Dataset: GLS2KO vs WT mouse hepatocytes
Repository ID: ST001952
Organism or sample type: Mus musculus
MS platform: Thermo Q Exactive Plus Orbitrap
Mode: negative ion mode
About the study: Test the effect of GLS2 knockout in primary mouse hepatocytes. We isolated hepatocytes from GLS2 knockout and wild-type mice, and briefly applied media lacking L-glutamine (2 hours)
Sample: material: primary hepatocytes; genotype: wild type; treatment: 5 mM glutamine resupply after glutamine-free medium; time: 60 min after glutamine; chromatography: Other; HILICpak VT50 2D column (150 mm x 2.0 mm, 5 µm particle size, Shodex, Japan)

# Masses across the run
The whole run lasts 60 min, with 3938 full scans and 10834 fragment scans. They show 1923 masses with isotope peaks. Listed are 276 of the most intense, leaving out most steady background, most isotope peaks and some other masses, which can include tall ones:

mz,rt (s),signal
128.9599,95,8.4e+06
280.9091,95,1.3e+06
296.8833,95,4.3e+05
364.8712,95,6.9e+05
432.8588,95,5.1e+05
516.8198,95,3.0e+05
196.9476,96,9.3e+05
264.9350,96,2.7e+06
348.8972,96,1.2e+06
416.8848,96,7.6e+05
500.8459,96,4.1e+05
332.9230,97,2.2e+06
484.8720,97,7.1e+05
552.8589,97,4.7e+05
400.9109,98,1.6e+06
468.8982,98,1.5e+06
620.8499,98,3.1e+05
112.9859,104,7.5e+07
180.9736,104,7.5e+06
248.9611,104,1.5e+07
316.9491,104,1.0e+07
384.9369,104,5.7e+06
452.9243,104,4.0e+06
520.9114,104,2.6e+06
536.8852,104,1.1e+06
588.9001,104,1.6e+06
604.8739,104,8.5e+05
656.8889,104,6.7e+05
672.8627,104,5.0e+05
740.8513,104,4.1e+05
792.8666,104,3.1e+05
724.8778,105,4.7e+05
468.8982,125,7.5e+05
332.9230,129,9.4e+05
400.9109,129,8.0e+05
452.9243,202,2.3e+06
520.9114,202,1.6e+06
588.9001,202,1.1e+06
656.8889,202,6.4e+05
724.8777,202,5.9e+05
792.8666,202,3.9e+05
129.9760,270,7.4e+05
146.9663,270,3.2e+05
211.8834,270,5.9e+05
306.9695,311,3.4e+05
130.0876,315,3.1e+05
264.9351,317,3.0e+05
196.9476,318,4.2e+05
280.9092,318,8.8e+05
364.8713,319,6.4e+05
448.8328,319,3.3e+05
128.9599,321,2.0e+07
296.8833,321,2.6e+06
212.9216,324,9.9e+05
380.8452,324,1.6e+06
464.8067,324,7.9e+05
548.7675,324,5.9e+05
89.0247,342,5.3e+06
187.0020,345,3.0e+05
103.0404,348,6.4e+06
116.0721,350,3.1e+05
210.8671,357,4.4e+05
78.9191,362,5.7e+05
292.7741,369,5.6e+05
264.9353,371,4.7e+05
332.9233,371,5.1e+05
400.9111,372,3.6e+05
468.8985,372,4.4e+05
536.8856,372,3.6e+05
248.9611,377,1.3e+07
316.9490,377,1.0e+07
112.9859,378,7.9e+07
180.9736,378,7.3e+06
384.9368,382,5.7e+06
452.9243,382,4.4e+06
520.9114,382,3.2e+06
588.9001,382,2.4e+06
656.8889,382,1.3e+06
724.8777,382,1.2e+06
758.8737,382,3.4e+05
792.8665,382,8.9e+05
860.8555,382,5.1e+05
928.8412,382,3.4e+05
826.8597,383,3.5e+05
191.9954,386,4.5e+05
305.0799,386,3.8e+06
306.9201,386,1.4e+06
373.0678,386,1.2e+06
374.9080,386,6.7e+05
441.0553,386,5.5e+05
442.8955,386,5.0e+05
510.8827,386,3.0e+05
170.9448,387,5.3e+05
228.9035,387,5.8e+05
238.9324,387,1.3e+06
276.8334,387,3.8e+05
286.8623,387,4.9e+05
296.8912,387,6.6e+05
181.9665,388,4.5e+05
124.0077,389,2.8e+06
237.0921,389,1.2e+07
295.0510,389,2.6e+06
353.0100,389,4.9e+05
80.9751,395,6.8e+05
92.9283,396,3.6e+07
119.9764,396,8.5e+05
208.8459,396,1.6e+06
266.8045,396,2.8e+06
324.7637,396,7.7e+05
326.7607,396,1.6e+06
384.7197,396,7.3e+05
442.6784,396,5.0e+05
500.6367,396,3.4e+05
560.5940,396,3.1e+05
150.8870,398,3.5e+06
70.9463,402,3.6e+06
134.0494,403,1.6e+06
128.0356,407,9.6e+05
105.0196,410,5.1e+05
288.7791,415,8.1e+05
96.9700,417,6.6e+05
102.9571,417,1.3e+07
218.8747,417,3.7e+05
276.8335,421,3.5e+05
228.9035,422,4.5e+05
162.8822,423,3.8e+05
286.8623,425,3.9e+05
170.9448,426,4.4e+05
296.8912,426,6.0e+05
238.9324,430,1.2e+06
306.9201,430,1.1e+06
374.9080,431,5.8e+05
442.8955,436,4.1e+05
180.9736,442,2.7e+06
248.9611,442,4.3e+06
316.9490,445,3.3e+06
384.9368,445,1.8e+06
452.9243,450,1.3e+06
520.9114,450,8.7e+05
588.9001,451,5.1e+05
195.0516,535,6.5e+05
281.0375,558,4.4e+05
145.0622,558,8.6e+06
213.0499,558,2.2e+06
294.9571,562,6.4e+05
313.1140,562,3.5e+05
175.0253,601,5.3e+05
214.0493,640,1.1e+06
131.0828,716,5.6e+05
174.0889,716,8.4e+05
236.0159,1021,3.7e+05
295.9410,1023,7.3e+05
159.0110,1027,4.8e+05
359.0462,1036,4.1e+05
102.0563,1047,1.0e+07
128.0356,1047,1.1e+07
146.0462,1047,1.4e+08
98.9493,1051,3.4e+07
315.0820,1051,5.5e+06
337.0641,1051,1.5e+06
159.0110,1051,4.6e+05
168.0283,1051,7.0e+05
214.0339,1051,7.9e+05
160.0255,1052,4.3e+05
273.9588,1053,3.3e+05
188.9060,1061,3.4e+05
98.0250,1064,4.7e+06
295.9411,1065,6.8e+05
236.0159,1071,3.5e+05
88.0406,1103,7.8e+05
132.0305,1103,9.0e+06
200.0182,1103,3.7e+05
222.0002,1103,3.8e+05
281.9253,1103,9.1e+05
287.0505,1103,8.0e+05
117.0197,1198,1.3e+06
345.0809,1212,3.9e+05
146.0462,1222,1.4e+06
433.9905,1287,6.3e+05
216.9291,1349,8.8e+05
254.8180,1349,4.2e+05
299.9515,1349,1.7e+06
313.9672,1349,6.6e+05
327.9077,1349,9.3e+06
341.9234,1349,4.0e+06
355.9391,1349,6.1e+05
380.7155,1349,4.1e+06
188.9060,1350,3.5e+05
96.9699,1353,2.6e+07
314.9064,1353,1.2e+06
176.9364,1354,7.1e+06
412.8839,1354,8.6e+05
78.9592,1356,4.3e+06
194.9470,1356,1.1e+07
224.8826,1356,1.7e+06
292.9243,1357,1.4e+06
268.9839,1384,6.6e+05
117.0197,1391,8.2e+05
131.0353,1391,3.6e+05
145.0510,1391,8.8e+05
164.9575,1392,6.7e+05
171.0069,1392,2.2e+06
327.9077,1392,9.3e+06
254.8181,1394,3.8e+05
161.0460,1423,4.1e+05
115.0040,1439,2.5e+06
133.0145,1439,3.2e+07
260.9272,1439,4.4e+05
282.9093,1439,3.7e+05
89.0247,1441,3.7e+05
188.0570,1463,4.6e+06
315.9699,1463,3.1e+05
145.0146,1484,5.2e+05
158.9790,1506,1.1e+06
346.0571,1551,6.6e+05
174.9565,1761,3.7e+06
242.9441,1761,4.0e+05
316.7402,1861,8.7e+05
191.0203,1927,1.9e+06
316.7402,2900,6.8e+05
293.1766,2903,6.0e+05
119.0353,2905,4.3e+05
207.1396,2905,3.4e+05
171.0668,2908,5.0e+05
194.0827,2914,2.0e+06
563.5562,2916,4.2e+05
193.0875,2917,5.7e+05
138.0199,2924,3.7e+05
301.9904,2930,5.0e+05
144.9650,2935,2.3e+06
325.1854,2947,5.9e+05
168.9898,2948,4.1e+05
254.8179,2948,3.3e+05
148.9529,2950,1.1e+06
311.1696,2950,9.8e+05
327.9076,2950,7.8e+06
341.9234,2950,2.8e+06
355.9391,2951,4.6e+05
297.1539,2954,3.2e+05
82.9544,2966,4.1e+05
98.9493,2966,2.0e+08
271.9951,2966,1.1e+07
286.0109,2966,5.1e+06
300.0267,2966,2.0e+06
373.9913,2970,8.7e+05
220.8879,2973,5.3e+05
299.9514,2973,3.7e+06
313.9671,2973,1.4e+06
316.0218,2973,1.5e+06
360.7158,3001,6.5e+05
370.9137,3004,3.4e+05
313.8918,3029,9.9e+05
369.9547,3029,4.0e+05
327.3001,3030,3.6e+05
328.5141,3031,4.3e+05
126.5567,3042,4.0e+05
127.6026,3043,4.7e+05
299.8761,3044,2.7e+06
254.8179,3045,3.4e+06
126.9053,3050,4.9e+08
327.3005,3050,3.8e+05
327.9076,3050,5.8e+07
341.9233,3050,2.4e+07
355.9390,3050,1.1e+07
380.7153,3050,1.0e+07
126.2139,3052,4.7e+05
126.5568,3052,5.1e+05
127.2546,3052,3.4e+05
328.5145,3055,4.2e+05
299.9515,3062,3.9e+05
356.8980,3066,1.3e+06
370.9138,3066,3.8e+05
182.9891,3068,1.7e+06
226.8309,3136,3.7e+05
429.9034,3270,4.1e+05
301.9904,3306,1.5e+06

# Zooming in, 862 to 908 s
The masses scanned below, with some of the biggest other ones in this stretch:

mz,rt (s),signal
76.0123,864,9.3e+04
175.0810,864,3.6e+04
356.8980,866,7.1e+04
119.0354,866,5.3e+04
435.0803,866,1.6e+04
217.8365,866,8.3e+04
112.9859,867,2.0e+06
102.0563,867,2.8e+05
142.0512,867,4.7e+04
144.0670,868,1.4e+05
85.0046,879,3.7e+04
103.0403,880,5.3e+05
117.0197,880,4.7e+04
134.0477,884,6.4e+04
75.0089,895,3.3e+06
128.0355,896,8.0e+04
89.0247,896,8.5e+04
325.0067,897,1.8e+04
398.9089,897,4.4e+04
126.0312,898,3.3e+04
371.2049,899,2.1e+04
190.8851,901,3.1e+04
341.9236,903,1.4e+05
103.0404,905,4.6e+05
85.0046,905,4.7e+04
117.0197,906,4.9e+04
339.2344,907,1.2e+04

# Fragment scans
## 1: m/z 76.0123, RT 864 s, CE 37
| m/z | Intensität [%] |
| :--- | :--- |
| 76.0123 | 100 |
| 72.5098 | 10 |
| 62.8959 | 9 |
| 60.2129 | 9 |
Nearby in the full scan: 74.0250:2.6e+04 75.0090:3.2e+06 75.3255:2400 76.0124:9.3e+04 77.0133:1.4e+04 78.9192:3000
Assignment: The ion is C2H3O3-. What was isolated is the M+1 isotope of that ion.

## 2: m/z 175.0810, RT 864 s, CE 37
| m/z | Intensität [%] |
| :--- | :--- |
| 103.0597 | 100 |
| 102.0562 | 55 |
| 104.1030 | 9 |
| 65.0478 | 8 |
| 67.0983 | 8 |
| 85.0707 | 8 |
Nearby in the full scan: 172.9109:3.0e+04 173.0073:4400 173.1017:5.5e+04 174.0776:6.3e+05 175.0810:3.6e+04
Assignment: C8H15O2S-; most likely C8H16O2S as [M-H]-. No structure assigned. Confidence 0.84.
Structure candidates for C8H16O2S [M-H]-, most likely first:
- 3-(3-methylbutylsulfanyl)propanoic acid, CC(C)CCSCCC(=O)O (0.18)
- 3-pentylsulfanylpropanoic acid, CCCCCSCCC(=O)O (0.15)
- not listed (0.67)
Peaks:
- m/z 103.0597 C5H11S- loss of C3H4O2

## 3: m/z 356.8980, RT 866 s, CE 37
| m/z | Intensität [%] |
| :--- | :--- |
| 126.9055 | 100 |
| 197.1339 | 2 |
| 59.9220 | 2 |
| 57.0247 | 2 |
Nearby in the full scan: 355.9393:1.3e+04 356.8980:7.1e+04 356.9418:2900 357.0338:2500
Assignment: Likely inorganic or metal-containing ion. Confidence 0.65.

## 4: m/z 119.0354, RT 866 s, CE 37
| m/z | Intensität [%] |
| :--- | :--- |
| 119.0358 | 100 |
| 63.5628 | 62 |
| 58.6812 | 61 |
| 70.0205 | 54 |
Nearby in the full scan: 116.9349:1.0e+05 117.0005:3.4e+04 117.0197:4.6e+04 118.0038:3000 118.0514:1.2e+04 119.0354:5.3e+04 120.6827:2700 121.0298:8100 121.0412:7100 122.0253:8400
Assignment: The ion is C4H7O4-. A better scan would help confirm this. Much of the strong signal is not assigned to this ion.

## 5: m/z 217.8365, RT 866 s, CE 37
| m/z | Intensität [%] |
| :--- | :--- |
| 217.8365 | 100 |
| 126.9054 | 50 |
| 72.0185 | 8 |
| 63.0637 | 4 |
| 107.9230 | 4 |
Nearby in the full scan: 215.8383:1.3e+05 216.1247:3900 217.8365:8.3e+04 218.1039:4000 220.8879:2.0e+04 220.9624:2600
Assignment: Likely inorganic or metal-containing ion. Confidence 0.65.

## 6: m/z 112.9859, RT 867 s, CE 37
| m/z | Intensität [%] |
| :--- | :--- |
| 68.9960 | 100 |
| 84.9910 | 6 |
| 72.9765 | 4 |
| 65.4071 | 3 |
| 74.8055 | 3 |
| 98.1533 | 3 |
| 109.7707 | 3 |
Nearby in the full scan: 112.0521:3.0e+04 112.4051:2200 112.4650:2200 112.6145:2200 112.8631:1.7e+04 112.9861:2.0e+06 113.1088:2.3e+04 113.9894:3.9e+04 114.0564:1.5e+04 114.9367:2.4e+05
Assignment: [M-H]- of C2HF3O2; a weak lead is Trifluoroacetic acid, O=C(O)C(F)(F)F or something close to it. Confidence 0.51.
Structure candidates for C2HF3O2 [M-H]-, most likely first:
- Trifluoroacetic acid, O=C(O)C(F)(F)F (0.48)
- not listed (0.52)
Peaks:
- m/z 68.9960 CF3- loss of CO2
- m/z 84.9910 CF3O- loss of CO

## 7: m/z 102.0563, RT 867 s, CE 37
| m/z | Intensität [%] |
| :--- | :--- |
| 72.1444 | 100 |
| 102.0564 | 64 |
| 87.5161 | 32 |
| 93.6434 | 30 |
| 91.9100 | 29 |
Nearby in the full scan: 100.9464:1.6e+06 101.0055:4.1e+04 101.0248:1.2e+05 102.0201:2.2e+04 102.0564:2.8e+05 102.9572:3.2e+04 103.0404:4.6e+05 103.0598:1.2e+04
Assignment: Ion formula probably C4H8NO2-. Possibly formed in the source. Much of the strong signal is not assigned to this ion.

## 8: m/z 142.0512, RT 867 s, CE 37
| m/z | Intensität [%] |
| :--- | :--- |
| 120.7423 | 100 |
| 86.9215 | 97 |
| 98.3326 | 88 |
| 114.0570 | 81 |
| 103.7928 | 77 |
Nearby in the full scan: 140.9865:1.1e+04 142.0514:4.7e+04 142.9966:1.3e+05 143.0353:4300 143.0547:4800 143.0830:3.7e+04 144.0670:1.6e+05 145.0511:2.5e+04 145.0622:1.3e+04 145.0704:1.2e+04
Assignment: The ion is C6H8NO3-. A better scan would help confirm this. Much of the strong signal is not assigned to this ion.

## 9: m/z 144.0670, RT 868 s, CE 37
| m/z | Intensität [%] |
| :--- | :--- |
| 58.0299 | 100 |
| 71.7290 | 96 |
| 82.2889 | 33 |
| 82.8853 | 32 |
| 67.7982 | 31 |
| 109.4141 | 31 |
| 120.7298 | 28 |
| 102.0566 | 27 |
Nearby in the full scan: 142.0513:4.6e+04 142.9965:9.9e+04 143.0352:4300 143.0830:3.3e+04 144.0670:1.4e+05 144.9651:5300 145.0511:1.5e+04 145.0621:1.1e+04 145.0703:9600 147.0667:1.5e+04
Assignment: C6H10NO3-; most likely C6H11NO3 as [M-H]-. No structure assigned. Much of the strong signal is not assigned to this ion.

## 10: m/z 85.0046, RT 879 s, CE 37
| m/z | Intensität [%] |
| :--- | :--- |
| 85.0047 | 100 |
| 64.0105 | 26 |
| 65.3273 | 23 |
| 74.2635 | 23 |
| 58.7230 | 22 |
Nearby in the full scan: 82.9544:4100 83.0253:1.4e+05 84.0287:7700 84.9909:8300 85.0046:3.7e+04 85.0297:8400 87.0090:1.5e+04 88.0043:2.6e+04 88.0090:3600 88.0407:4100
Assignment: The ion is C2HN2O2-. A better scan would help confirm this.

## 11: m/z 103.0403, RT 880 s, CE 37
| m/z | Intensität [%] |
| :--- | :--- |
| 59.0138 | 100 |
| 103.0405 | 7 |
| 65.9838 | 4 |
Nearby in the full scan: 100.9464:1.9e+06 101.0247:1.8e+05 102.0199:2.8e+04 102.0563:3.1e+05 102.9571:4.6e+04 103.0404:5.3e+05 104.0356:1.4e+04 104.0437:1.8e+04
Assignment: The ion is C4H7O3-. A better scan would help confirm this. Confidence 0.98.
Peaks:
- m/z 59.0138 C2H3O2- loss of C2H4O
- m/z 103.0405 C4H7O3- precursor

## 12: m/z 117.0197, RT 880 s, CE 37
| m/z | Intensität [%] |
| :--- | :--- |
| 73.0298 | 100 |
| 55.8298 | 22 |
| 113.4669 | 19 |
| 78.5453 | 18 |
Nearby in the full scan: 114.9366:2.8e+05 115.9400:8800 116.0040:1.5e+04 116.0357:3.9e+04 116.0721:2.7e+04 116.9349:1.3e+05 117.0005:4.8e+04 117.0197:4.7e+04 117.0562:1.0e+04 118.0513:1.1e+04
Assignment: The ion is C4H5O4-. A better scan would help confirm this. Confidence 0.98. The spectrum may be mixed.
Peaks:
- m/z 73.0298 C3H5O2- loss of CO2

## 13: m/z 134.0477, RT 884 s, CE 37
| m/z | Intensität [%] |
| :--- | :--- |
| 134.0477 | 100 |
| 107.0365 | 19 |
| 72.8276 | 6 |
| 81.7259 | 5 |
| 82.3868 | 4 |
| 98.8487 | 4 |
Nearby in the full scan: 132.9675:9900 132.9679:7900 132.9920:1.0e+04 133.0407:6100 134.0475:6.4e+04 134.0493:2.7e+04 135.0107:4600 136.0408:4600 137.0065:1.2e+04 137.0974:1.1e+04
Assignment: The ion is C5H4N5-. A better scan would help confirm this.

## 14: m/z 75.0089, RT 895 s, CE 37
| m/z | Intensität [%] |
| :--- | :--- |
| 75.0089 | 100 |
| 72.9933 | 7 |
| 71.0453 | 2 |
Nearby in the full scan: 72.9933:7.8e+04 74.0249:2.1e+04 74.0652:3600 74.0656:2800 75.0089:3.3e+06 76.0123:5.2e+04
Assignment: The ion is C2H3O3-. Possibly formed in the source.

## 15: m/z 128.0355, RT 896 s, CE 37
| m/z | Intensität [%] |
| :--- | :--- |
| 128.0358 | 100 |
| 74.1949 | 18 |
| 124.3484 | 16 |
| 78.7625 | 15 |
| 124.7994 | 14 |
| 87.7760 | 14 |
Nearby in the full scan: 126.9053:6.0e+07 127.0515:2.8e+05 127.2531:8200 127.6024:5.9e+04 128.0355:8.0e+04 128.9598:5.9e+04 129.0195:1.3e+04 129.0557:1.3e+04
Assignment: The ion is C5H6NO3-. A better scan would help confirm this.

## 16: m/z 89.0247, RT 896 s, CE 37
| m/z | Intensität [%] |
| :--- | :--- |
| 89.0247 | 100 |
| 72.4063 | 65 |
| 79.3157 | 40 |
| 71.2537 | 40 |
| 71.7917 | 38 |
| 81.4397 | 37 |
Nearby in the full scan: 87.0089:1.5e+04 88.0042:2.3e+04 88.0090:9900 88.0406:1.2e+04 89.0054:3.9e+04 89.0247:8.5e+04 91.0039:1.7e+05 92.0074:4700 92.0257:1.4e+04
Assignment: The ion is C3H5O3-. A better scan would help confirm this. Much of the strong signal is not assigned to this ion.

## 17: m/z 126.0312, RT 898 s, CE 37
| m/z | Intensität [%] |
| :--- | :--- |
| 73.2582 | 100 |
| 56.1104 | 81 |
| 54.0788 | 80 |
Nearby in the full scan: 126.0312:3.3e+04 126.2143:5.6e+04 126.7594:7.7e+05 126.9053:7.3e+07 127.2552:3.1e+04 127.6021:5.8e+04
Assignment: Ion formula probably C4H4N3O2-. This ion alone may not settle the call. Much of the strong signal is not assigned to this ion. The spectrum may be mixed.

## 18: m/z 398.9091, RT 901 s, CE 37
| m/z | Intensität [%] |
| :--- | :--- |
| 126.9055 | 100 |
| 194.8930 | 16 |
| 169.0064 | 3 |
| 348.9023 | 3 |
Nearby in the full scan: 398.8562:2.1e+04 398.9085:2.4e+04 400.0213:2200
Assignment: Likely inorganic or metal-containing ion. Confidence 0.65.

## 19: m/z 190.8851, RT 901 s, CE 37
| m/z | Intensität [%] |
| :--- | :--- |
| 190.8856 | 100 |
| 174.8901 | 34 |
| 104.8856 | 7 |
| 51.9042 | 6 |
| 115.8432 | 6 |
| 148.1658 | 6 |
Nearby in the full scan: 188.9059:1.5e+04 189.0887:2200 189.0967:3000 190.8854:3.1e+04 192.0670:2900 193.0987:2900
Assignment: Likely inorganic or metal-containing ion. Confidence 0.65.

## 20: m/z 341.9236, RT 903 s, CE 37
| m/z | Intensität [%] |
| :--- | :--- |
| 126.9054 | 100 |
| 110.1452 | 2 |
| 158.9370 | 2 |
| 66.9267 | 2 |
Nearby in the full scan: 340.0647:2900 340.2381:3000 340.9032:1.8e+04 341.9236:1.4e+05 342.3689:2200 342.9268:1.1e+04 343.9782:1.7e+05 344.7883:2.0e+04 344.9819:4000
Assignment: Likely inorganic or metal-containing ion. Confidence 0.65.

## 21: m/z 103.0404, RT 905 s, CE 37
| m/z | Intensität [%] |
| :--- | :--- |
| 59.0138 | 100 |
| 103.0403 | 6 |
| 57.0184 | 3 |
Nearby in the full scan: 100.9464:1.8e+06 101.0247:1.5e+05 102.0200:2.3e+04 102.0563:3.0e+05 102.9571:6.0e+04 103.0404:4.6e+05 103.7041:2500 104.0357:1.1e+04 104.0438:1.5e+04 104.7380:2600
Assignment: The ion is C4H7O3-. A better scan would help confirm this. Confidence 0.98.
Peaks:
- m/z 59.0138 C2H3O2- loss of C2H4O
- m/z 103.0403 C4H7O3- precursor

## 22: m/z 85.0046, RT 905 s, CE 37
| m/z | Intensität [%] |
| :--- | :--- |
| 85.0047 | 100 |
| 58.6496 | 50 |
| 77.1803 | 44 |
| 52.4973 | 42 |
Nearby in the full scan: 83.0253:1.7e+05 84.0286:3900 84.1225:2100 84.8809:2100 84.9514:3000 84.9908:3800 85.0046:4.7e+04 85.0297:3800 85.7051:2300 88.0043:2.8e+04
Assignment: The ion is C2HN2O2-. A better scan would help confirm this. Much of the strong signal is not assigned to this ion.

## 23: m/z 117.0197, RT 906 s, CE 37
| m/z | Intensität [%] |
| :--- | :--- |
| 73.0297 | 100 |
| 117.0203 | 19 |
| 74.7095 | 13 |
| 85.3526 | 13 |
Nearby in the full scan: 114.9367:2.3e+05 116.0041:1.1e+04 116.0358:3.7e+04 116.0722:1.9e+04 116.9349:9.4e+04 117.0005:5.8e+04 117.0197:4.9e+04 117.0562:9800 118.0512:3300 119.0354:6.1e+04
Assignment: The ion is C4H5O4-. A better scan would help confirm this. Confidence 0.98. The spectrum may be mixed.
Peaks:
- m/z 73.0297 C3H5O2- loss of CO2
- m/z 117.0203 C4H5O4- precursor

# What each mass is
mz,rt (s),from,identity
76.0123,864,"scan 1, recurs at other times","perhaps an isotope peak of C2H3O3- (perhaps background, or a peak's tail)"
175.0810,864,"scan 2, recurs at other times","probably C8H16O2S [M-H]- (perhaps background, or a peak's tail)"
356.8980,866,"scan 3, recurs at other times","probably an inorganic or metal-containing ion (perhaps background, or a peak's tail)"
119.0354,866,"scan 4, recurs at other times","probably C4H7O4- (the spectrum may be mixed) (perhaps background, or a peak's tail)"
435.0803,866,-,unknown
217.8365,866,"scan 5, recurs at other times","probably an inorganic or metal-containing ion (perhaps background, or a peak's tail)"
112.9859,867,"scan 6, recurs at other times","tentatively Trifluoroacetic acid or an isomer, C2HF3O2 [M-H]-, usually a lab contaminant (perhaps background, or a peak's tail)"
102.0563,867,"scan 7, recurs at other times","tentatively C4H8NO2- (the spectrum may be mixed) (perhaps background, or a peak's tail)"
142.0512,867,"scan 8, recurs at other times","probably C6H8NO3- (the spectrum may be mixed) (perhaps background, or a peak's tail)"
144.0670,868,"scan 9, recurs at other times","probably C6H11NO3 [M-H]- (the spectrum may be mixed) (perhaps background, or a peak's tail)"
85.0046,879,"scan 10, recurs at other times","probably C2HN2O2- (perhaps background, or a peak's tail)"
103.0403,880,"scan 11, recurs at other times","probably C4H7O3- (perhaps background, or a peak's tail)"
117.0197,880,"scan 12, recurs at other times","probably C4H5O4- (the spectrum may be mixed) (perhaps background, or a peak's tail)"
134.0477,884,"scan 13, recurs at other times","probably C5H4N5- (perhaps background, or a peak's tail)"
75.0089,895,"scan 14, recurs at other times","probably C2H3O3- (perhaps background, or a peak's tail)"
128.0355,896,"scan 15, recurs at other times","probably C5H6NO3- (perhaps background, or a peak's tail)"
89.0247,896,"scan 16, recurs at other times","probably C3H5O3- (the spectrum may be mixed) (perhaps background, or a peak's tail)"
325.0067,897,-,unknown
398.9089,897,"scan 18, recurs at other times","probably an inorganic or metal-containing ion (perhaps background, or a peak's tail)"
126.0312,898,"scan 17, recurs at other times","tentatively C4H4N3O2- (the spectrum may be mixed) (perhaps background, or a peak's tail)"
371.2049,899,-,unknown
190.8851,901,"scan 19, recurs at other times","probably an inorganic or metal-containing ion (perhaps background, or a peak's tail)"
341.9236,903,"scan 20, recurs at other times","probably an inorganic or metal-containing ion (perhaps background, or a peak's tail)"
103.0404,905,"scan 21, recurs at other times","probably C4H7O3- (perhaps background, or a peak's tail)"
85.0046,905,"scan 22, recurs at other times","probably C2HN2O2- (the spectrum may be mixed) (perhaps background, or a peak's tail)"
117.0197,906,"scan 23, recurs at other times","probably C4H5O4- (the spectrum may be mixed) (perhaps background, or a peak's tail)"
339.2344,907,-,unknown